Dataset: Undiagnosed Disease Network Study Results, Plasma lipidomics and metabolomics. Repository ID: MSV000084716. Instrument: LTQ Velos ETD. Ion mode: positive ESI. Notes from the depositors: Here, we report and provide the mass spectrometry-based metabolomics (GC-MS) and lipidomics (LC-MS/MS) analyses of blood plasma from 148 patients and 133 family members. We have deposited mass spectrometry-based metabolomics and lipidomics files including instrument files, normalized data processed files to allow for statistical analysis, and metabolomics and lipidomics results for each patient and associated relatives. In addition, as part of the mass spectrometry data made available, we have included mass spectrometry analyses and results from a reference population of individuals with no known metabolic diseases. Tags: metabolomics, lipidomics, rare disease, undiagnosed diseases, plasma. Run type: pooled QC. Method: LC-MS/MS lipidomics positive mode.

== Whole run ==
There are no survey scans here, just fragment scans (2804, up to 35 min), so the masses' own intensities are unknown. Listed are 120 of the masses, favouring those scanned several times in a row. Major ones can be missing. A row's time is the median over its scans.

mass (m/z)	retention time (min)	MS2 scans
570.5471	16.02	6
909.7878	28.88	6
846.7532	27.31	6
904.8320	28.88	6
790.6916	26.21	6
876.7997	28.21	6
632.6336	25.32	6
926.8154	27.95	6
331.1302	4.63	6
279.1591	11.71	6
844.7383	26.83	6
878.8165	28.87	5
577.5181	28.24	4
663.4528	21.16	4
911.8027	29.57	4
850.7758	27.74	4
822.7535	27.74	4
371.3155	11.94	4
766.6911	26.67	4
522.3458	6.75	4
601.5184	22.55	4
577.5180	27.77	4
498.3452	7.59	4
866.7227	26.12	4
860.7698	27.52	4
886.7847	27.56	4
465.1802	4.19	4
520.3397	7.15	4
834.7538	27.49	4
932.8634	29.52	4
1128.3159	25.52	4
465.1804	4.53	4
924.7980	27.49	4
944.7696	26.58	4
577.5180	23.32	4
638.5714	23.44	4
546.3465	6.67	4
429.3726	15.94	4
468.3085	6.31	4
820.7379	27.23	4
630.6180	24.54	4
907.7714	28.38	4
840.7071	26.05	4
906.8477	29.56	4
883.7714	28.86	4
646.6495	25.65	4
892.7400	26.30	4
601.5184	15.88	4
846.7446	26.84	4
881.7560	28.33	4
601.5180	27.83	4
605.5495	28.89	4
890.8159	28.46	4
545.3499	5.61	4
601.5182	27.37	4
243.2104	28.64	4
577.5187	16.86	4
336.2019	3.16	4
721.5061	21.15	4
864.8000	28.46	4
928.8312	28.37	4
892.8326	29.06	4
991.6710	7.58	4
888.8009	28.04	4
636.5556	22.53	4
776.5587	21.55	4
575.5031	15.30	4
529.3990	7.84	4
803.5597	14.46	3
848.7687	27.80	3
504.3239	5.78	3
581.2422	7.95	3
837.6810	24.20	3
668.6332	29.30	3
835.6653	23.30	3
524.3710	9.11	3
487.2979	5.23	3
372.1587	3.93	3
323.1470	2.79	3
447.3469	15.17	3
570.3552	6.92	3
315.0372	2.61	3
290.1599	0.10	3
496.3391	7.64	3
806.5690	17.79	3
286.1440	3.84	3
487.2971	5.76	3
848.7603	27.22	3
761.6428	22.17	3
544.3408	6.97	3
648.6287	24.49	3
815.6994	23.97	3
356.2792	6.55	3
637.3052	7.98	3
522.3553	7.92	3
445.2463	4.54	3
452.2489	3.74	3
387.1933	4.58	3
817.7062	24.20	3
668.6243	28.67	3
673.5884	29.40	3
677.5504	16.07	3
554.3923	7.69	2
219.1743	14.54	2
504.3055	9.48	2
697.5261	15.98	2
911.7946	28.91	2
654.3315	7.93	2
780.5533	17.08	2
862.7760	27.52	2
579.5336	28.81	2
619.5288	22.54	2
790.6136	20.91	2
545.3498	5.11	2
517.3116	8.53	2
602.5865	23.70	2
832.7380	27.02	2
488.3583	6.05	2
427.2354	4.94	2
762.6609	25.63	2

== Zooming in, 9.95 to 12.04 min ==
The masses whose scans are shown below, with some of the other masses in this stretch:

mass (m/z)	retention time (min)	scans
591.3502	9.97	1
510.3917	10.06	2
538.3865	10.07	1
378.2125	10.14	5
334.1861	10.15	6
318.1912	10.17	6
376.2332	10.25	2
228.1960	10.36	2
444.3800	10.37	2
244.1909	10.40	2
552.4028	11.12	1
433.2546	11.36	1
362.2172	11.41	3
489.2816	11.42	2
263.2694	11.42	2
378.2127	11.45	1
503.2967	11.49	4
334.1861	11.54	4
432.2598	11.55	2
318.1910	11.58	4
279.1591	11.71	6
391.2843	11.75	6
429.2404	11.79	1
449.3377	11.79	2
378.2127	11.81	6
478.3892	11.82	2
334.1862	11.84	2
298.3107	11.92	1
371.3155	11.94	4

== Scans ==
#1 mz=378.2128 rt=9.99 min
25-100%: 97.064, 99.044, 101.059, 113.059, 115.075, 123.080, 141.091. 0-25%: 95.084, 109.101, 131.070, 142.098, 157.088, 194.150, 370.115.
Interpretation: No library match. Formula candidates: C17H32NO8+ 0.44. Low-mass fragments fit 141.091 C8H13O2+, 131.070 C6H11O3+, 123.080 C8H11O+, 109.101 C8H13+, 99.044 C5H7O2+.

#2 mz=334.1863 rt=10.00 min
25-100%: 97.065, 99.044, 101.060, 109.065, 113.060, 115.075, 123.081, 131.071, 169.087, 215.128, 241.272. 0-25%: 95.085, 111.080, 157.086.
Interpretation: C15H28NO7+; most likely C15H24O7 as [M+NH4]+. No structure assigned. This scan alone may not settle the call. (p = 0.75).
Peak formulas, by exact mass: 95.085: C7H11+; 97.065: C6H9O+; 99.044: C5H7O2+; 101.060: C5H9O2+; 109.065: C7H9O+; 111.080: C7H11O+; 113.060: C6H9O2+; 115.075: C6H11O2+; 123.081: C8H11O+; 131.071: C6H11O3+; 157.086: C8H13O3+; 169.087: C9H13O3+; 215.128: C11H19O4+

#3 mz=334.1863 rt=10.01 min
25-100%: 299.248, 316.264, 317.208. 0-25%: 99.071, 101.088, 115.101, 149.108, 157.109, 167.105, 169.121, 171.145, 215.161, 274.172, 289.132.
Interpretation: Composition C15H28NO7+; not identified further. This scan alone may not settle the call. Much of the strong signal is not assigned to this ion.

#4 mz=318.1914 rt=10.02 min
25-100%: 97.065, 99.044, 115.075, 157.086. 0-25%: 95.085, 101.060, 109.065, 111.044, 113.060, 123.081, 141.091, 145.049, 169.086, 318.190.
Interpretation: C15H28NO6+; most likely C15H24O6 as [M+NH4]+. No structure assigned. (p = 0.87).
Candidates for C15H24O6 [M+NH4]+, with the chance of each: CC=COC1C(C2COC(C)(C)O2)OC2OC(C)(C)OC21 (11%); other (89%)
Peak formulas, by exact mass: 95.085: C7H11+; 97.065: C6H9O+; 99.044: C5H7O2+; 101.060: C5H9O2+; 109.065: C7H9O+; 111.044: C6H7O2+; 113.060: C6H9O2+; 115.075: C6H11O2+; 123.081: C8H11O+; 141.091: C8H13O2+; 145.049: C6H9O4+; 157.086: C8H13O3+; 169.086: C9H13O3+; 318.190: C15H28NO6+ precursor

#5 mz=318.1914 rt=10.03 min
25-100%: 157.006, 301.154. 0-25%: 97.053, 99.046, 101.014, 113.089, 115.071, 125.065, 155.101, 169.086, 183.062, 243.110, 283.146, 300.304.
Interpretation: Composition C15H28NO6+; not identified further. This scan alone may not settle the call.

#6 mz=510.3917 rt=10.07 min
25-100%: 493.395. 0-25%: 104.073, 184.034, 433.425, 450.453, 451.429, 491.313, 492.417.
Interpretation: Tentative composition C26H57NO6P+. This scan alone may not settle the call. Much of the strong signal is not assigned to this ion.

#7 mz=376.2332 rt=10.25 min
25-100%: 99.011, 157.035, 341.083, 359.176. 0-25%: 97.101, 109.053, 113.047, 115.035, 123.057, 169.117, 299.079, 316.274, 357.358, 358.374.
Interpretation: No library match. No formula scored well. Low-mass fragments fit 97.101 C7H13+.

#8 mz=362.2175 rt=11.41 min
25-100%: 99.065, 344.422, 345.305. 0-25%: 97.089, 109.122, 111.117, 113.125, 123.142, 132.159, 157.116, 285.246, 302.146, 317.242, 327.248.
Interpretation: Composition C17H32NO7+; not identified further. This scan alone may not settle the call. Much of the strong signal is not assigned to this ion.

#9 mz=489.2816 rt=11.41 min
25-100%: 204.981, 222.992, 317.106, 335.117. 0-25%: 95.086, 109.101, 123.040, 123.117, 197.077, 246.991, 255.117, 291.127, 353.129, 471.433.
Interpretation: Tentative composition C26H42NaO7+. This scan alone may not settle the call. Much of the strong signal is not assigned to this ion.

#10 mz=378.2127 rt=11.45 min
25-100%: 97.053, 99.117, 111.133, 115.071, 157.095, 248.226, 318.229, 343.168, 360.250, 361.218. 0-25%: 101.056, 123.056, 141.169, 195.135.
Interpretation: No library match. No formula scored well. Low-mass fragments fit 123.056 C6H7N2O+, 99.117 C7H15+.

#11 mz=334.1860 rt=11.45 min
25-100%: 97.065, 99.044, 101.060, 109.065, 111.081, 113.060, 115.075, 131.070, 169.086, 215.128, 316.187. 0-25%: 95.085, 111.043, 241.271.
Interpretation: Tentative composition C15H28NO7+. The call may need more than this one scan. (p = 0.82).
Peak formulas, by exact mass: 95.085: C7H11+; 97.065: C6H9O+; 99.044: C5H7O2+; 101.060: C5H9O2+; 109.065: C7H9O+; 111.043: C6H7O2+; 111.081: C7H11O+; 113.060: C6H9O2+; 115.075: C6H11O2+; 131.070: C6H11O3+; 169.086: C9H13O3+; 215.128: C11H19O4+

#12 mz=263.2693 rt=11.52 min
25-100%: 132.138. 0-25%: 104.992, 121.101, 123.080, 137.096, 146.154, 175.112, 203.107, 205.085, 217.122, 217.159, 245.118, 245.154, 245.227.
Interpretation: Tentative composition C14H35N2O2+. (p = 0.74).
Peak formulas, by exact mass: 132.138: C7H18NO+

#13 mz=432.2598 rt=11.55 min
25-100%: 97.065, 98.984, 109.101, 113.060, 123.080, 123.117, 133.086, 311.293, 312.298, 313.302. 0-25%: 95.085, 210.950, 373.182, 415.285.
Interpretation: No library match. No formula scored well. Low-mass fragments fit 133.086 C6H13O3+, 123.117 C9H15+, 113.060 C6H9O2+, 109.101 C8H13+, 97.065 C6H9O+, 95.085 C7H11+. Commonly read as 133.086 (polyethylene glycol unit), though other structures fit.

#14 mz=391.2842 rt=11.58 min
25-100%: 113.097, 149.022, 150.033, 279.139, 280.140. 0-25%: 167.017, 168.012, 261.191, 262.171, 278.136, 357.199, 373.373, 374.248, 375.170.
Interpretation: Tentative composition C24H39O4+. Much of the strong signal is not assigned to this ion.

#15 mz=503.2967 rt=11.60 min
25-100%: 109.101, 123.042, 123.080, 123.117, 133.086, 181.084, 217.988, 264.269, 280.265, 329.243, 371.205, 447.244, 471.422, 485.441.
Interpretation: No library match. No formula scored well. Low-mass fragments fit 133.086 C6H13O3+, 123.117 C9H15+, 109.101 C8H13+. Commonly read as 133.086 (polyethylene glycol unit), though other structures fit.

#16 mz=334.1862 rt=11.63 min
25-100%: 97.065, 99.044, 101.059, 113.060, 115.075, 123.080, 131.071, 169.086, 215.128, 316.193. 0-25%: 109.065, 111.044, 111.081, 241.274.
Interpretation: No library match. Formula candidates: C15H28NO7+ 0.47. Low-mass fragments fit 131.071 C6H11O3+, 115.075 C6H11O2+, 113.060 C6H9O2+, 111.081 C7H11O+, 111.044 C6H7O2+, 109.065 C7H9O+, 99.044 C5H7O2+, 97.065 C6H9O+.

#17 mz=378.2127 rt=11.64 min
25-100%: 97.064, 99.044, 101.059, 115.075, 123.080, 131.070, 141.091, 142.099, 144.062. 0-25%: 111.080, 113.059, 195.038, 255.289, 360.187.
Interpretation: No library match. Formula candidates: C17H32NO8+ 0.38. Low-mass fragments fit 141.091 C8H13O2+, 131.070 C6H11O3+, 111.080 C7H11O+.

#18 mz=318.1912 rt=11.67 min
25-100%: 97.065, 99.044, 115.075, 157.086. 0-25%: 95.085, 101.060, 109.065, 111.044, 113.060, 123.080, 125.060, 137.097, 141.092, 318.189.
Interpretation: C15H28NO6+; most likely C15H24O6 as [M+NH4]+. No structure assigned. (p = 0.88).
Candidates for C15H24O6 [M+NH4]+, with the chance of each: CC=COC1C(C2COC(C)(C)O2)OC2OC(C)(C)OC21 (11%); other (89%)
Peak formulas, by exact mass: 95.085: C7H11+; 97.065: C6H9O+; 99.044: C5H7O2+; 101.060: C5H9O2+; 109.065: C7H9O+; 111.044: C6H7O2+; 113.060: C6H9O2+; 115.075: C6H11O2+; 123.080: C8H11O+; 125.060: C7H9O2+; 137.097: C9H13O+; 141.092: C8H13O2+; 157.086: C8H13O3+; 318.189: C15H28NO6+ precursor

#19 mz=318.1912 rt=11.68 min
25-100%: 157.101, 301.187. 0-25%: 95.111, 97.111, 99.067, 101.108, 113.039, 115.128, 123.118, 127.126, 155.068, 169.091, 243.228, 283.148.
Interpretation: Composition C15H28NO6+; not identified further. This scan alone may not settle the call.

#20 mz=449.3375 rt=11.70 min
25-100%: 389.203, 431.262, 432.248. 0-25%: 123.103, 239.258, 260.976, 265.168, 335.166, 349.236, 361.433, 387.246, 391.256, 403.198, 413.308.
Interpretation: Tentative composition C26H45N2O4+. This scan alone may not settle the call. Much of the strong signal is not assigned to this ion.

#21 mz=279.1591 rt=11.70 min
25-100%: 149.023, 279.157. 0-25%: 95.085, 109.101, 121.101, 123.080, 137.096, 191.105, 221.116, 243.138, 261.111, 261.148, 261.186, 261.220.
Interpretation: C16H23O4+; most likely C16H22O4 as [M+H]+. No structure assigned. (p = 0.72).
Candidates for C16H22O4 [M+H]+, with the chance of each: Dibutyl phthalate, CCCCOC(=O)c1ccccc1C(=O)OCCCC (17%); Octyl hydrogen phthalate, CCCCCCCCOC(=O)c1ccccc1C(=O)O (4%); other (79%)
Peak formulas, by exact mass: 95.085: C7H11+; 109.101: C8H13+; 121.101: C9H13+; 123.080: C8H11O+; 137.096: C9H13O+; 149.023: C8H5O3+; 243.138: C16H19O2+; 261.148: C16H21O3+; 279.157: C16H23O4+ precursor

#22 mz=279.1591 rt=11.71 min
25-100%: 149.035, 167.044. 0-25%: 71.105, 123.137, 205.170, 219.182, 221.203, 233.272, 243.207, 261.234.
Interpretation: Composition C16H23O4+; not identified further. This scan alone may not settle the call. Much of the strong signal is not assigned to this ion.

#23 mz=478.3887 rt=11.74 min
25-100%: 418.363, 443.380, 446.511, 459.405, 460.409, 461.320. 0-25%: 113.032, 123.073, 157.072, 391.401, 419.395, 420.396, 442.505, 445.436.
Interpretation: Tentative composition C29H52NO4+. This scan alone may not settle the call. Much of the strong signal is not assigned to this ion.

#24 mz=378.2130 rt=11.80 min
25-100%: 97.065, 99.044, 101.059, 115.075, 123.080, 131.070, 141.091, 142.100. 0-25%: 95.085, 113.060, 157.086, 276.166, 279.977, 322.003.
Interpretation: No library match. Formula candidates: C17H32NO8+ 0.32. Low-mass fragments fit 157.086 C8H13O3+, 141.091 C8H13O2+, 131.070 C6H11O3+, 123.080 C8H11O+, 113.060 C6H9O2+, 99.044 C5H7O2+, 95.085 C7H11+.

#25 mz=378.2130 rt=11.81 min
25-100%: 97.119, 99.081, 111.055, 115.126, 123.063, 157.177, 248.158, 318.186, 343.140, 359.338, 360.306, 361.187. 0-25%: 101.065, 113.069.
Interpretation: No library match. No formula scored well. Mass differences fit NH3 to 361.187. Low-mass fragments fit 111.055 C5H7N2O+, 99.081 C6H11O+.

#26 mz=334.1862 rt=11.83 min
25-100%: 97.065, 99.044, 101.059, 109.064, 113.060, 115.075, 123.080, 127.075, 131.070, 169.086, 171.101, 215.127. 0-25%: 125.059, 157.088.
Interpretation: Tentative composition C15H28NO7+. The call may need more than this one scan. (p = 0.81).
Peak formulas, by exact mass: 97.065: C6H9O+; 99.044: C5H7O2+; 101.059: C5H9O2+; 109.064: C7H9O+; 113.060: C6H9O2+; 115.075: C6H11O2+; 123.080: C8H11O+; 125.059: C7H9O2+; 127.075: C7H11O2+; 131.070: C6H11O3+; 157.088: C11H11N+•; 169.086: C9H13O3+; 171.101: C9H15O3+; 215.127: C11H19O4+

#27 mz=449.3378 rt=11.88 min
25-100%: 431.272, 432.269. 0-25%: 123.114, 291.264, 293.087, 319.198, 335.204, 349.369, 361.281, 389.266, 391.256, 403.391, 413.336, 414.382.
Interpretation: Tentative composition C26H45N2O4+. This scan alone may not settle the call. Much of the strong signal is not assigned to this ion.

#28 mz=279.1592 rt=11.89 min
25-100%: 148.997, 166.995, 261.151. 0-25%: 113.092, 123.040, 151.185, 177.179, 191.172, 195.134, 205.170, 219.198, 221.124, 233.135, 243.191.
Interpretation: Composition C16H23O4+; not identified further. This scan alone may not settle the call. Much of the strong signal is not assigned to this ion.

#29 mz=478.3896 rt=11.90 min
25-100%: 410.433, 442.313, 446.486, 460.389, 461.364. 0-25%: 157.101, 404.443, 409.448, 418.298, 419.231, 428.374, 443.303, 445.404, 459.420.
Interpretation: Tentative composition C29H52NO4+. This scan alone may not settle the call. Much of the strong signal is not assigned to this ion.

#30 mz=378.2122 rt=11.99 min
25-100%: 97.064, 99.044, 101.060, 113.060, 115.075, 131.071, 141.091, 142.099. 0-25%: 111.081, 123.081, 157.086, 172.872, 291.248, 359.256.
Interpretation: Tentative composition C17H32NO8+. The call may need more than this one scan. (p = 0.69).
Peak formulas, by exact mass: 97.064: C6H9O+; 99.044: C5H7O2+; 101.060: C5H9O2+; 111.081: C7H11O+; 113.060: C6H9O2+; 115.075: C6H11O2+; 123.081: C8H11O+; 131.071: C6H11O3+; 141.091: C8H13O2+; 157.086: C8H13O3+

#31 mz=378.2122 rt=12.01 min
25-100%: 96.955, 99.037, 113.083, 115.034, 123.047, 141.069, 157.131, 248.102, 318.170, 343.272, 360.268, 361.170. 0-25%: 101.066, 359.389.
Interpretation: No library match. No formula scored well. Low-mass fragments fit 141.069 C11H9+.

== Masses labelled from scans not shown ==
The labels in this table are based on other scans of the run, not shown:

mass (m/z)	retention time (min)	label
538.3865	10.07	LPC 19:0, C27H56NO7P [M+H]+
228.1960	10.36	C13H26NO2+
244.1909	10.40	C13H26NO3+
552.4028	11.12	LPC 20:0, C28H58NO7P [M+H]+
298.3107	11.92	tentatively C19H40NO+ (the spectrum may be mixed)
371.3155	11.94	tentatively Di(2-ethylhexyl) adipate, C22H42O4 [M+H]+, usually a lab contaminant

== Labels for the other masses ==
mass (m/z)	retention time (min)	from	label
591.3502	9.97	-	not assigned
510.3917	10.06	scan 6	tentatively C26H57NO6P+ (the spectrum may be mixed)
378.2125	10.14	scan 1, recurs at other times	not assigned (perhaps background, or a peak's tail)
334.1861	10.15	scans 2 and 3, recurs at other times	probably C15H24O7 [M+NH4]+ (perhaps background, or a peak's tail)
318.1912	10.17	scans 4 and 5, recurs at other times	probably C15H24O6 [M+NH4]+ (perhaps background, or a peak's tail)
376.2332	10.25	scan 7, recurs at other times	not assigned (perhaps background, or a peak's tail)
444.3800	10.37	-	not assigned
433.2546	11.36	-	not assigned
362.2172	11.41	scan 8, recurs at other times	probably C17H32NO7+ (the spectrum may be mixed) (perhaps background, or a peak's tail)
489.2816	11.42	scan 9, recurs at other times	tentatively C26H42NaO7+ (the spectrum may be mixed) (perhaps background, or a peak's tail)
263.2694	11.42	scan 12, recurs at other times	tentatively C14H35N2O2+ (perhaps background, or a peak's tail)
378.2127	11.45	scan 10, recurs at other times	not assigned (perhaps background, or a peak's tail)
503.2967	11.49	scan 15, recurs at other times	not assigned (perhaps background, or a peak's tail)
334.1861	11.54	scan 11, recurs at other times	tentatively C15H28NO7+ (perhaps background, or a peak's tail)
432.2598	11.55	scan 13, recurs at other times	not assigned (perhaps background, or a peak's tail)
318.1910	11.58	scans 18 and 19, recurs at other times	probably C15H24O6 [M+NH4]+ (perhaps background, or a peak's tail)
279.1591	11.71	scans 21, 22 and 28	probably C16H22O4 [M+H]+
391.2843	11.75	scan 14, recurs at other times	tentatively C24H39O4+ (the spectrum may be mixed) (perhaps background, or a peak's tail)
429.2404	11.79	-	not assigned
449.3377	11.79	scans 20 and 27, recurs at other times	tentatively C26H45N2O4+ (the spectrum may be mixed) (perhaps background, or a peak's tail)
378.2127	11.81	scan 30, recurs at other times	tentatively C17H32NO8+ (perhaps background, or a peak's tail)
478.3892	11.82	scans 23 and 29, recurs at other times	tentatively C29H52NO4+ (the spectrum may be mixed) (perhaps background, or a peak's tail)
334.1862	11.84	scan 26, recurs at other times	tentatively C15H28NO7+ (perhaps background, or a peak's tail)